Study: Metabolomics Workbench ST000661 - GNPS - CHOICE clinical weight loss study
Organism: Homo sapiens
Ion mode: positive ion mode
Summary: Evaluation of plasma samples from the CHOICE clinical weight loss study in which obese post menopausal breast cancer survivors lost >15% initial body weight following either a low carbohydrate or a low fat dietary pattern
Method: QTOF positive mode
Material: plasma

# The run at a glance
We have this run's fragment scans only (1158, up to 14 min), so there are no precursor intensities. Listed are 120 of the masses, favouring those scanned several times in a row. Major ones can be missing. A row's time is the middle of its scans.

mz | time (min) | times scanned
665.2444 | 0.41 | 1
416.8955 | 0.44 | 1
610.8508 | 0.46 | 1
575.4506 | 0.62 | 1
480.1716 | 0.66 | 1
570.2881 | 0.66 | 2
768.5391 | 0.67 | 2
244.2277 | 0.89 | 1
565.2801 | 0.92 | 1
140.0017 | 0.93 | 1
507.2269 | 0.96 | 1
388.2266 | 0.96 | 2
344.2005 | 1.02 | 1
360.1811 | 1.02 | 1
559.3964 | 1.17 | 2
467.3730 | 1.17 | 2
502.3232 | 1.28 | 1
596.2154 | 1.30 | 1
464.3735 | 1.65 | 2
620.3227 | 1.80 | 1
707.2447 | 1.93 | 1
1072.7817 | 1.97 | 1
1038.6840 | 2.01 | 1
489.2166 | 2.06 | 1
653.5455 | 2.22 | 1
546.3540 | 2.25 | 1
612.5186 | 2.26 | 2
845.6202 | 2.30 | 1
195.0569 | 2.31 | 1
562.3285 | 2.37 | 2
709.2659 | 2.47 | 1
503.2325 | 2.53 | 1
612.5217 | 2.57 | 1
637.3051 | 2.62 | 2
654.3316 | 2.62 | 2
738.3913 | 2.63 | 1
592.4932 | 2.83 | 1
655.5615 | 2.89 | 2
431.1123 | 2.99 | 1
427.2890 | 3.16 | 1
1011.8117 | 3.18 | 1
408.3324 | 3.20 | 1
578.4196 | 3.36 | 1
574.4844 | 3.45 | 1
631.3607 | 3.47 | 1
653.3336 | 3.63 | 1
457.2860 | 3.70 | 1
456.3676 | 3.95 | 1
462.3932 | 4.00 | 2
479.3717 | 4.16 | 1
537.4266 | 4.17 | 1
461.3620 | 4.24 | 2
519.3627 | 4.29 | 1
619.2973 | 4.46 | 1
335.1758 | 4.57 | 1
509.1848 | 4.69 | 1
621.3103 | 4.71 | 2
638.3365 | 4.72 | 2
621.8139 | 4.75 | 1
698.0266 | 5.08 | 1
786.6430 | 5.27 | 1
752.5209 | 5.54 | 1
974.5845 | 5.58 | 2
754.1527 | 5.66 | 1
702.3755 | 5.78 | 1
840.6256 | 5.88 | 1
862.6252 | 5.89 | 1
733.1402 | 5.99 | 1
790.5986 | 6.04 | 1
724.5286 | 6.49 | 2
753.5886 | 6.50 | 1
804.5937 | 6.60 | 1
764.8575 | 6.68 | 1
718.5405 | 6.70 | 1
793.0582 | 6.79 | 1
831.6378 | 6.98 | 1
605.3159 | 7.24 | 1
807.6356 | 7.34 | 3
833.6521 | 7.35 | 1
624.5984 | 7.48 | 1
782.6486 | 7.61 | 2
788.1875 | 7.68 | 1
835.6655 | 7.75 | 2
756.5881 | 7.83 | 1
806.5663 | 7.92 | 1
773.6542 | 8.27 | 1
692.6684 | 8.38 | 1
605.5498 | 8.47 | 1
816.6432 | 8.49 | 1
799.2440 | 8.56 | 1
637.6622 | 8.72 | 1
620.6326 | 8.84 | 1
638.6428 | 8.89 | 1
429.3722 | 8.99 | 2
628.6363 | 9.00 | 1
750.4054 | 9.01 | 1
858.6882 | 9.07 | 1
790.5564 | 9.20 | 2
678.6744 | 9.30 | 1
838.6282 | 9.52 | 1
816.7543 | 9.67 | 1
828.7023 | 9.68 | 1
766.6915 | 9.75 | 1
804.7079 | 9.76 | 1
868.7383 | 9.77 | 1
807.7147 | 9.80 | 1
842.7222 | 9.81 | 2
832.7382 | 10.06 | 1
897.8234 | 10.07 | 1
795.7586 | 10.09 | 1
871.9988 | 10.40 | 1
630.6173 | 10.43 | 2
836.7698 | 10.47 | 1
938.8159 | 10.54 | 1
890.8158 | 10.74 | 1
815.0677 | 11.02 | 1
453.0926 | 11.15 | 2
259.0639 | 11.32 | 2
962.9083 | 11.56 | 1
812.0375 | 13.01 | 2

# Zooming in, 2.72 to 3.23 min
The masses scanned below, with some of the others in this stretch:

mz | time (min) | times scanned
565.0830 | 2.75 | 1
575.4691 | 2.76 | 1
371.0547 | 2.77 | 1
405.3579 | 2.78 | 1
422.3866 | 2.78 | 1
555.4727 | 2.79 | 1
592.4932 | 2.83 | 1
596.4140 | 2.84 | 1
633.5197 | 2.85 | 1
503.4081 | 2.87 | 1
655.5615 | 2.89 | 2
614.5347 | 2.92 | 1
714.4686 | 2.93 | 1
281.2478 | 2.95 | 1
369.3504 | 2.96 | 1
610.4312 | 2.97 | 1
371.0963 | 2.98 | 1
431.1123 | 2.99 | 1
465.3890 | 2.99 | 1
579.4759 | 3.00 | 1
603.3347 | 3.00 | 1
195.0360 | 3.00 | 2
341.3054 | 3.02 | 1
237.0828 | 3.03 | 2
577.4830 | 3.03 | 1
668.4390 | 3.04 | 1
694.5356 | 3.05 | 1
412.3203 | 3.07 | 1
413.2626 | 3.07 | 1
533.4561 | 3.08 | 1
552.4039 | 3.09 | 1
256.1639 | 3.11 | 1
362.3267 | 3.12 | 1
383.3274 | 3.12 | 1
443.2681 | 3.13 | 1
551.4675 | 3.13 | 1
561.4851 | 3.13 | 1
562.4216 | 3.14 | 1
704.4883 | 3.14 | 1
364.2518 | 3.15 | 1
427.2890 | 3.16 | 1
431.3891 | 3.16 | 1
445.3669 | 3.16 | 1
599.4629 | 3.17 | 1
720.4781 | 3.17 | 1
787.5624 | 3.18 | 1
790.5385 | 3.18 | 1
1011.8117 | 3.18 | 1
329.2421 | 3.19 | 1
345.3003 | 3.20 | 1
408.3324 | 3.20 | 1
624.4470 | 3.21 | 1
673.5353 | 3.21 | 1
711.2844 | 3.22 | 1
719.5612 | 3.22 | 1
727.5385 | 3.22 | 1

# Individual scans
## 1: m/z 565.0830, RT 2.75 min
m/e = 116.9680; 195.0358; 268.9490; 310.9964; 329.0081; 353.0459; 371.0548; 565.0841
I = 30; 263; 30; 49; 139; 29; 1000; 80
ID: Candidate ion formulas, none certain: C27H22N2O8PS+ 0.13.

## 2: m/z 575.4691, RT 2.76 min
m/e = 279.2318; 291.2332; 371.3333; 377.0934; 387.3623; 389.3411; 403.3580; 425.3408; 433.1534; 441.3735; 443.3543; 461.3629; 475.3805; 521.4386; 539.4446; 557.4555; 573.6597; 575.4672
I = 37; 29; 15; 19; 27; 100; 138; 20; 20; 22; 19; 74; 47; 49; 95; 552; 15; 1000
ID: Precursor ion composition C36H63O5+; no structure assigned.
Annotated peaks: 279.2318 = C18H31O2+ | 291.2332 = C19H31O2+ | 387.3623 = C27H47O+ | 389.3411 = C26H45O2+ | 403.3580 = C27H47O2+ | 461.3629 = C29H49O4+ | 475.3805 = C30H51O4+ | 521.4386 = C36H57O2+ loss of 3 H2O | 539.4446 = C36H59O3+ loss of 2 H2O | 557.4555 = C36H61O4+ loss of H2O | 575.4672 = C36H63O5+ precursor

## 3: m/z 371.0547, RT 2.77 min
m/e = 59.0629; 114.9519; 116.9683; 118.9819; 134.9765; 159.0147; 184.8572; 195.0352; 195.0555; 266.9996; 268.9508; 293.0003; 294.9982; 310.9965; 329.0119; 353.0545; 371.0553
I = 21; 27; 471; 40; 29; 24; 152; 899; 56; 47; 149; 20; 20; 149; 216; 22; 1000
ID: Likely metal adduct ion. Estimated probability 0.78.

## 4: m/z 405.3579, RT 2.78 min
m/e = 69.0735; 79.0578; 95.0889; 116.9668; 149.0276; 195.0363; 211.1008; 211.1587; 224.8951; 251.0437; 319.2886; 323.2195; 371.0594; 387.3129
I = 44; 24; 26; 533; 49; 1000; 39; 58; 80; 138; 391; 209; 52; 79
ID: Ion formula C23H49O5+; adduct and structure open. Another ion of the same compound would help confirm this. Some main peaks are unassigned, so the spectrum may be mixed.

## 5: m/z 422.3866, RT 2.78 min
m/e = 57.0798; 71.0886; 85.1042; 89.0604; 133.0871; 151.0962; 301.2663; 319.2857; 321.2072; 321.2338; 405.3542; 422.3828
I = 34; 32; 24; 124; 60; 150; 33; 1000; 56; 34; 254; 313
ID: Ion C23H52NO5+, likely [M+NH4]+ of C23H48O5; structure open. Estimated probability 0.97.
Annotated peaks: 151.0962 = C6H15O4+ | 319.2857 = C18H39O4+ | 422.3828 = C23H52NO5+ precursor

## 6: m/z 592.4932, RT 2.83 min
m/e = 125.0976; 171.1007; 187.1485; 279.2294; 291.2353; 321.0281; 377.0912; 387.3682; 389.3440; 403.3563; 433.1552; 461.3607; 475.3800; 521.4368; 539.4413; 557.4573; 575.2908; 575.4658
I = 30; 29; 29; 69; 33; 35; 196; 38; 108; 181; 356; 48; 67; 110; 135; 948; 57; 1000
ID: Ion C36H66NO5+, likely [M+NH4]+ of C36H62O5; structure open. Estimated probability 0.84.
Annotated peaks: 389.3440 = C26H45O2+ | 403.3563 = C27H47O2+ | 461.3607 = C29H49O4+ | 475.3800 = C30H51O4+ | 521.4368 = C36H57O2+ | 557.4573 = C36H61O4+ loss of H2O + NH3 | 575.4658 = C36H63O5+ loss of NH3

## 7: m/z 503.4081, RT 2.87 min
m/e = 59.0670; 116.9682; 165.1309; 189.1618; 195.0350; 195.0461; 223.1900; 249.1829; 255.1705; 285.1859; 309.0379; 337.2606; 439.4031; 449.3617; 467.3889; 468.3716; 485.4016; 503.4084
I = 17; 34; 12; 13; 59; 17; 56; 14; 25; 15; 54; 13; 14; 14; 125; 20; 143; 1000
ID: Tentative composition C32H55O4+.

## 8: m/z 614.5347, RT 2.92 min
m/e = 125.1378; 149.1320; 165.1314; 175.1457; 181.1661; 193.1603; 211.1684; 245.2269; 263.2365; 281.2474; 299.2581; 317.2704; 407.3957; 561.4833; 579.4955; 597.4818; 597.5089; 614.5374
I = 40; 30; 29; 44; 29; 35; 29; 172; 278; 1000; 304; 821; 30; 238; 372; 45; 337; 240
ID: Ion C36H72NO6+, likely [M+NH4]+ of C36H68O6; structure open. Estimated probability 0.90.
Annotated peaks: 245.2269 = C18H29+ | 263.2365 = C18H31O+ | 281.2474 = C18H33O2+ | 299.2581 = C18H35O3+ | 317.2704 = C18H37O4+ | 597.5089 = C36H69O6+ loss of NH3 | 614.5374 = C36H72NO6+ precursor

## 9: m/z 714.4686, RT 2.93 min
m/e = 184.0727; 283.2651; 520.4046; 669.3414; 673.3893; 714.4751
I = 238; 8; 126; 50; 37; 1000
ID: Probably PS O-32:4, C38H68NO9P, as [M+H]+. Estimated probability 0.73.
Annotated peaks: 184.0727 = C5H15NO4P+ | 714.4751 = C38H69NO9P+ precursor

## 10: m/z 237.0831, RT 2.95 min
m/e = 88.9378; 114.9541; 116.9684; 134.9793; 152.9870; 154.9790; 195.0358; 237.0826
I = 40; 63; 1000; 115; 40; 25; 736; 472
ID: Likely inorganic or metal-containing ion. Estimated probability 0.93.

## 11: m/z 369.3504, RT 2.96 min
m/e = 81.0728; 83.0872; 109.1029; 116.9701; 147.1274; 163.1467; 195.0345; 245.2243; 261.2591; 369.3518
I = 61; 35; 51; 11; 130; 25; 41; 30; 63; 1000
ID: Ion formula C27H45+; adduct and structure open. This scan alone may not settle the call.

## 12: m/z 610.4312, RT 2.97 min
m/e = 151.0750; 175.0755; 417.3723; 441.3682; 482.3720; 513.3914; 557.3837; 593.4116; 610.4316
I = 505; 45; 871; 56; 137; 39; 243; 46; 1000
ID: Ion C34H60NO8+, likely [M+NH4]+ of C34H56O8; structure open. Estimated probability 1.00. Class: Prenol lipids.
Possible structures for C34H56O8 [M+NH4]+ (probability): Cc1c(OC2OC(C(=O)O)C(O)C(O)C2O)cc2c(c1C)OC(C)(CCCC(C)CCCC(C)CCCC(C)C)CC2 (in silico): 0.19 | other: 0.81
Annotated peaks: 151.0750 = C9H11O2+ | 175.0755 = C11H11O2+ | 417.3723 = C28H49O2+ | 482.3720 = C24H52NO8+ | 557.3837 = C34H53O6+ loss of 2 H2O + NH3 | 610.4316 = C34H60NO8+ precursor

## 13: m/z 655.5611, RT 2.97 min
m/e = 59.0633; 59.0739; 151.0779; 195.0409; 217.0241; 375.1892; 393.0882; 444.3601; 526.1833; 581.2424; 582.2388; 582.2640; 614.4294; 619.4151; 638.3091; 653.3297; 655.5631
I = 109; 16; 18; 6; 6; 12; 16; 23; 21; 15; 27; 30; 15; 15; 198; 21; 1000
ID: Ion formula C38H75N2O6+; adduct and structure open. Another ion of the same compound would help confirm this.

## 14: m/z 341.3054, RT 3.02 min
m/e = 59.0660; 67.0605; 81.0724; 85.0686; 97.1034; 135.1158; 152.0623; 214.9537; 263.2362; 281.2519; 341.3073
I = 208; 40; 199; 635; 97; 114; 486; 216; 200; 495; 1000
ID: Tentative composition C21H41O3+. This scan alone may not settle the call.

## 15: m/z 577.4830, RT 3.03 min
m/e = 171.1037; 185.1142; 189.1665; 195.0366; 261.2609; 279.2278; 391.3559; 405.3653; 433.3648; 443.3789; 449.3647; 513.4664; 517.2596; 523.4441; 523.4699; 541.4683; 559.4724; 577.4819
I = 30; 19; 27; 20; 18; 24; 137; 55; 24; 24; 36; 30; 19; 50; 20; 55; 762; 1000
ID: Tentative composition C36H65O5+. The call may need more than this one scan. Estimated probability 0.72.
Annotated peaks: 391.3559 = C26H47O2+ | 449.3647 = C28H49O4+ | 559.4724 = C36H63O4+ loss of H2O | 577.4819 = C36H65O5+ precursor

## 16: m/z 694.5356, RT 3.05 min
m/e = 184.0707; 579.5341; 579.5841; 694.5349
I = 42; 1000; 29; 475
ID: Tentative composition C37H77NO8P+. This scan alone may not settle the call.

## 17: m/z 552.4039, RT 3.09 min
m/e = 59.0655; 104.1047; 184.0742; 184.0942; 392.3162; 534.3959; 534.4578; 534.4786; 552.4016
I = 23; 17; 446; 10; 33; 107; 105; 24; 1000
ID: Ion C28H59NO7P+, likely [M+H]+ of C28H58NO7P; structure open. Estimated probability 0.97.
Annotated peaks: 184.0742 = C5H15NO4P+ | 534.3959 = C28H57NO6P+ loss of H2O | 552.4016 = C28H59NO7P+ precursor

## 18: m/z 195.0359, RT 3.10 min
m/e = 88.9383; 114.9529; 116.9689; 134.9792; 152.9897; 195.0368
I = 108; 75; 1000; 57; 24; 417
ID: Likely inorganic or metal-containing ion. Estimated probability 0.80.

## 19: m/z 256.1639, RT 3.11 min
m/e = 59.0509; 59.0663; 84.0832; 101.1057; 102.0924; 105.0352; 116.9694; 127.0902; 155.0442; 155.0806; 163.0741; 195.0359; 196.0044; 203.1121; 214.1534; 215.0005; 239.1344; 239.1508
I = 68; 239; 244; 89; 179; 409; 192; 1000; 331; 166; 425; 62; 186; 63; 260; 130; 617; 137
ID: Mass differences fit C2H2O to 214.1534. Small ions: 102.0924 C5H12NO+.

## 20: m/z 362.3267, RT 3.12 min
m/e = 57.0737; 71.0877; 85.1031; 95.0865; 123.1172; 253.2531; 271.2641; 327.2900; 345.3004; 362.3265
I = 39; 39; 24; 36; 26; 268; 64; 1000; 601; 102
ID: Probably MG 17:0, C20H40O4, as [M+NH4]+. Estimated probability 0.83.
Annotated peaks: 253.2531 = C17H33O+ | 271.2641 = C17H35O2+ loss of C3H9NO2 | 327.2900 = C20H39O3+ loss of H2O + NH3 | 345.3004 = C20H41O4+ loss of NH3 | 362.3265 = C20H44NO4+ precursor

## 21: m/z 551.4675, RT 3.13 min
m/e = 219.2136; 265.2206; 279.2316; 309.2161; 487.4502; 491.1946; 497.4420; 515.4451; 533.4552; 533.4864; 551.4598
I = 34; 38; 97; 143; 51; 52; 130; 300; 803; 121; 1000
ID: Mass differences fit 2 H2O to 515.4451. Candidate ion formulas, none certain: C34H63O5+ 0.95. The first would be C34H62O5 as [M+H]+. Assuming C34H63O5+: assigned product ions: 533.4552 C34H61O4+, 515.4451 C34H59O3+, 487.4502 C33H59O2+, 279.2316 C18H31O2+.

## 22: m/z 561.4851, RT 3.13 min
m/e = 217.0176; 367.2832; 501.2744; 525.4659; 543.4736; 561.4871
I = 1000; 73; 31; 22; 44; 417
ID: Tentative composition C36H65O4+. This scan alone may not settle the call. Some main peaks are unassigned, so the spectrum may be mixed.

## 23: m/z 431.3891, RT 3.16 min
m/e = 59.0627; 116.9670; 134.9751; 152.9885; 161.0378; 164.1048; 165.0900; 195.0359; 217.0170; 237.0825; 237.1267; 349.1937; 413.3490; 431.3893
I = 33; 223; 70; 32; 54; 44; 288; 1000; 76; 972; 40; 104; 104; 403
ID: Tentative composition C29H51O2+. Some main peaks are unassigned, so the spectrum may be mixed.

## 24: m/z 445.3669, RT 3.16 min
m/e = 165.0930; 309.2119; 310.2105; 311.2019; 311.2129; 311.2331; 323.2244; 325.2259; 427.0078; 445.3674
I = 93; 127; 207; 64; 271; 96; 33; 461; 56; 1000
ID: Tentative composition C29H49O3+. This scan alone may not settle the call.

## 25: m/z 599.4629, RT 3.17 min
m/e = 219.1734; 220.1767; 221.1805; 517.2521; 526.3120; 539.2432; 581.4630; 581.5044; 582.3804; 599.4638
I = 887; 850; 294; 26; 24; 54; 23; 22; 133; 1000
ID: Tentative composition C36H64NaO5+. Another ion of the same compound would help confirm this.

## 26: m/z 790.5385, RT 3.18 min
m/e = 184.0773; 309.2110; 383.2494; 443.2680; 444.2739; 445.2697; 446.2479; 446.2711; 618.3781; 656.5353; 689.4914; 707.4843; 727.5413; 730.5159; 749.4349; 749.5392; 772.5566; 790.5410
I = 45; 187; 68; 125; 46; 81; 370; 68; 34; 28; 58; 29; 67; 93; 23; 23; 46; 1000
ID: Tentative composition C45H77NO8P+.
Annotated peaks: 309.2110 = C21H27NO+• | 443.2680 = C26H37NO5+• | 445.2697 = C23H42O6P+ | 446.2479 = C25H37NO4P+ | 689.4914 = C41H70O6P+ | 707.4843 = C44H68O5P+ | 730.5159 = C43H73NO6P+ loss of C2H4O2 | 790.5410 = C45H77NO8P+ precursor

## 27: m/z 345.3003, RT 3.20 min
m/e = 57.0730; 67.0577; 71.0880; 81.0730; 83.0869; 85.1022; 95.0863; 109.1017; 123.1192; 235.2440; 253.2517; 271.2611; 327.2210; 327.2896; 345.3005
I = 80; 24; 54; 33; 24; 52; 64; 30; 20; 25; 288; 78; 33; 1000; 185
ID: Elutes with scan 20, and together they fit one molecule, C20H40O4, as [M+NH4]+ there and [M+H]+ here. Tentatively the lipid MG 17:0 (C20H40O4, [M+H]+). Estimated probability 0.62.
Annotated peaks: 85.1022 = C6H13+ | 95.0863 = C7H11+ | 253.2517 = C17H33O+ loss of C3H8O3 | 327.2896 = C20H39O3+ loss of H2O | 345.3005 = C20H41O4+ precursor

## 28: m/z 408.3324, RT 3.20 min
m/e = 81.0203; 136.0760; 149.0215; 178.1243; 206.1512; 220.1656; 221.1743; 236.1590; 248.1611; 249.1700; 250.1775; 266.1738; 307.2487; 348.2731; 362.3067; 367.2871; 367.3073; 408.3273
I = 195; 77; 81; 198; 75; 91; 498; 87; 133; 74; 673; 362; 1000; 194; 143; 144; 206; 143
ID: Candidate ion formulas, none certain: C21H46NO6+ 0.29.

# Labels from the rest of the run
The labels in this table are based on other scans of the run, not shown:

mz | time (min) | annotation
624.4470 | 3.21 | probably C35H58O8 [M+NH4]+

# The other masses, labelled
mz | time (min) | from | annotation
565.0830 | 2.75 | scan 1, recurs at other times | unassigned (perhaps background, or a peak's tail)
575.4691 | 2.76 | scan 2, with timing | probably [M+H]+ of the molecule that gives 592.4932 (C36H62O5)
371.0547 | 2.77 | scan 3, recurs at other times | probably a metal adduct ion (perhaps background, or a peak's tail)
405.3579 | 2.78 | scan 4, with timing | probably [M+H]+ of the molecule that gives 422.3866 (C23H48O5)
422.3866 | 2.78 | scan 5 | probably C23H48O5 [M+NH4]+
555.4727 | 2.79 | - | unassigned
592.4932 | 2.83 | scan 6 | probably C36H62O5 [M+NH4]+
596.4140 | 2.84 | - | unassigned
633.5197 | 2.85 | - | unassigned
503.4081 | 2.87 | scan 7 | tentatively C32H55O4+
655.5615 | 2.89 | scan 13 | probably C38H75N2O6+
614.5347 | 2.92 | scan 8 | probably C36H68O6 [M+NH4]+
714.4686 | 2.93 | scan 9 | likely PS O-32:4, C38H68NO9P [M+H]+
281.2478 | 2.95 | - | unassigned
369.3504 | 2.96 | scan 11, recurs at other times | probably C27H45+ (perhaps background, or a peak's tail)
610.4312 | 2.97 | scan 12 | probably C34H56O8 [M+NH4]+
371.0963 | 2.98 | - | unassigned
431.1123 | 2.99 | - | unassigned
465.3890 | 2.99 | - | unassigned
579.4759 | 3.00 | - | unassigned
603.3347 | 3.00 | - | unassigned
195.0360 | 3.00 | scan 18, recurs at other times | probably an inorganic or metal-containing ion (perhaps background, or a peak's tail)
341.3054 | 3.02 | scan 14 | tentatively C21H41O3+
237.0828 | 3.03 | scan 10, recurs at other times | probably an inorganic or metal-containing ion (perhaps background, or a peak's tail)
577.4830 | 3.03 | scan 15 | tentatively C36H65O5+
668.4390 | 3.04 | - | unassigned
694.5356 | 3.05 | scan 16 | tentatively C37H77NO8P+
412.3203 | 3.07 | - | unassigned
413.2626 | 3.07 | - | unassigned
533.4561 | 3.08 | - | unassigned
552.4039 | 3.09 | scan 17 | probably C28H58NO7P [M+H]+
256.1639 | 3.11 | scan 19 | unassigned
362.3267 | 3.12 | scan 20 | likely MG 17:0, C20H40O4 [M+NH4]+
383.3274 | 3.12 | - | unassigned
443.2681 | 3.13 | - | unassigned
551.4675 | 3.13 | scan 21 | unassigned
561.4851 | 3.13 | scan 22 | tentatively C36H65O4+ (the spectrum may be mixed)
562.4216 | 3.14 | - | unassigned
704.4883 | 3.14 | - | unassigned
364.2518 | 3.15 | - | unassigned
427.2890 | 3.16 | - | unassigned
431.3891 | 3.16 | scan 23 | tentatively C29H51O2+ (the spectrum may be mixed)
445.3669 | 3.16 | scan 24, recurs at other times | tentatively C29H49O3+ (perhaps background, or a peak's tail)
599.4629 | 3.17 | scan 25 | tentatively C36H64NaO5+
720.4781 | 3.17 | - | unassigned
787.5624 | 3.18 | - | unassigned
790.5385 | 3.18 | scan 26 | tentatively C45H77NO8P+
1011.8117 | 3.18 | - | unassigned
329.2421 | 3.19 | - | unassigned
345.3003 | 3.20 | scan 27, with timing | probably [M+H]+ of the molecule that gives 362.3267 (likely MG 17:0)
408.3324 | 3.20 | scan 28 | unassigned
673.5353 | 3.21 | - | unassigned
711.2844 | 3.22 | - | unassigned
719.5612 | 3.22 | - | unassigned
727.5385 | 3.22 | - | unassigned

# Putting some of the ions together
- At 2.78 min, 2 masses probably come from one molecule, C23H48O5: 422.3866 [M+NH4]+ and 405.3579 [M+H]+.
- At 2.83 min, 2 masses probably come from one molecule, C36H62O5: 592.4932 [M+NH4]+ and 575.4691 [M+H]+.
- At 3.12 min, 2 masses probably come from one molecule, likely MG 17:0 (C20H40O4): 362.3267 [M+NH4]+ and 345.3003 [M+H]+.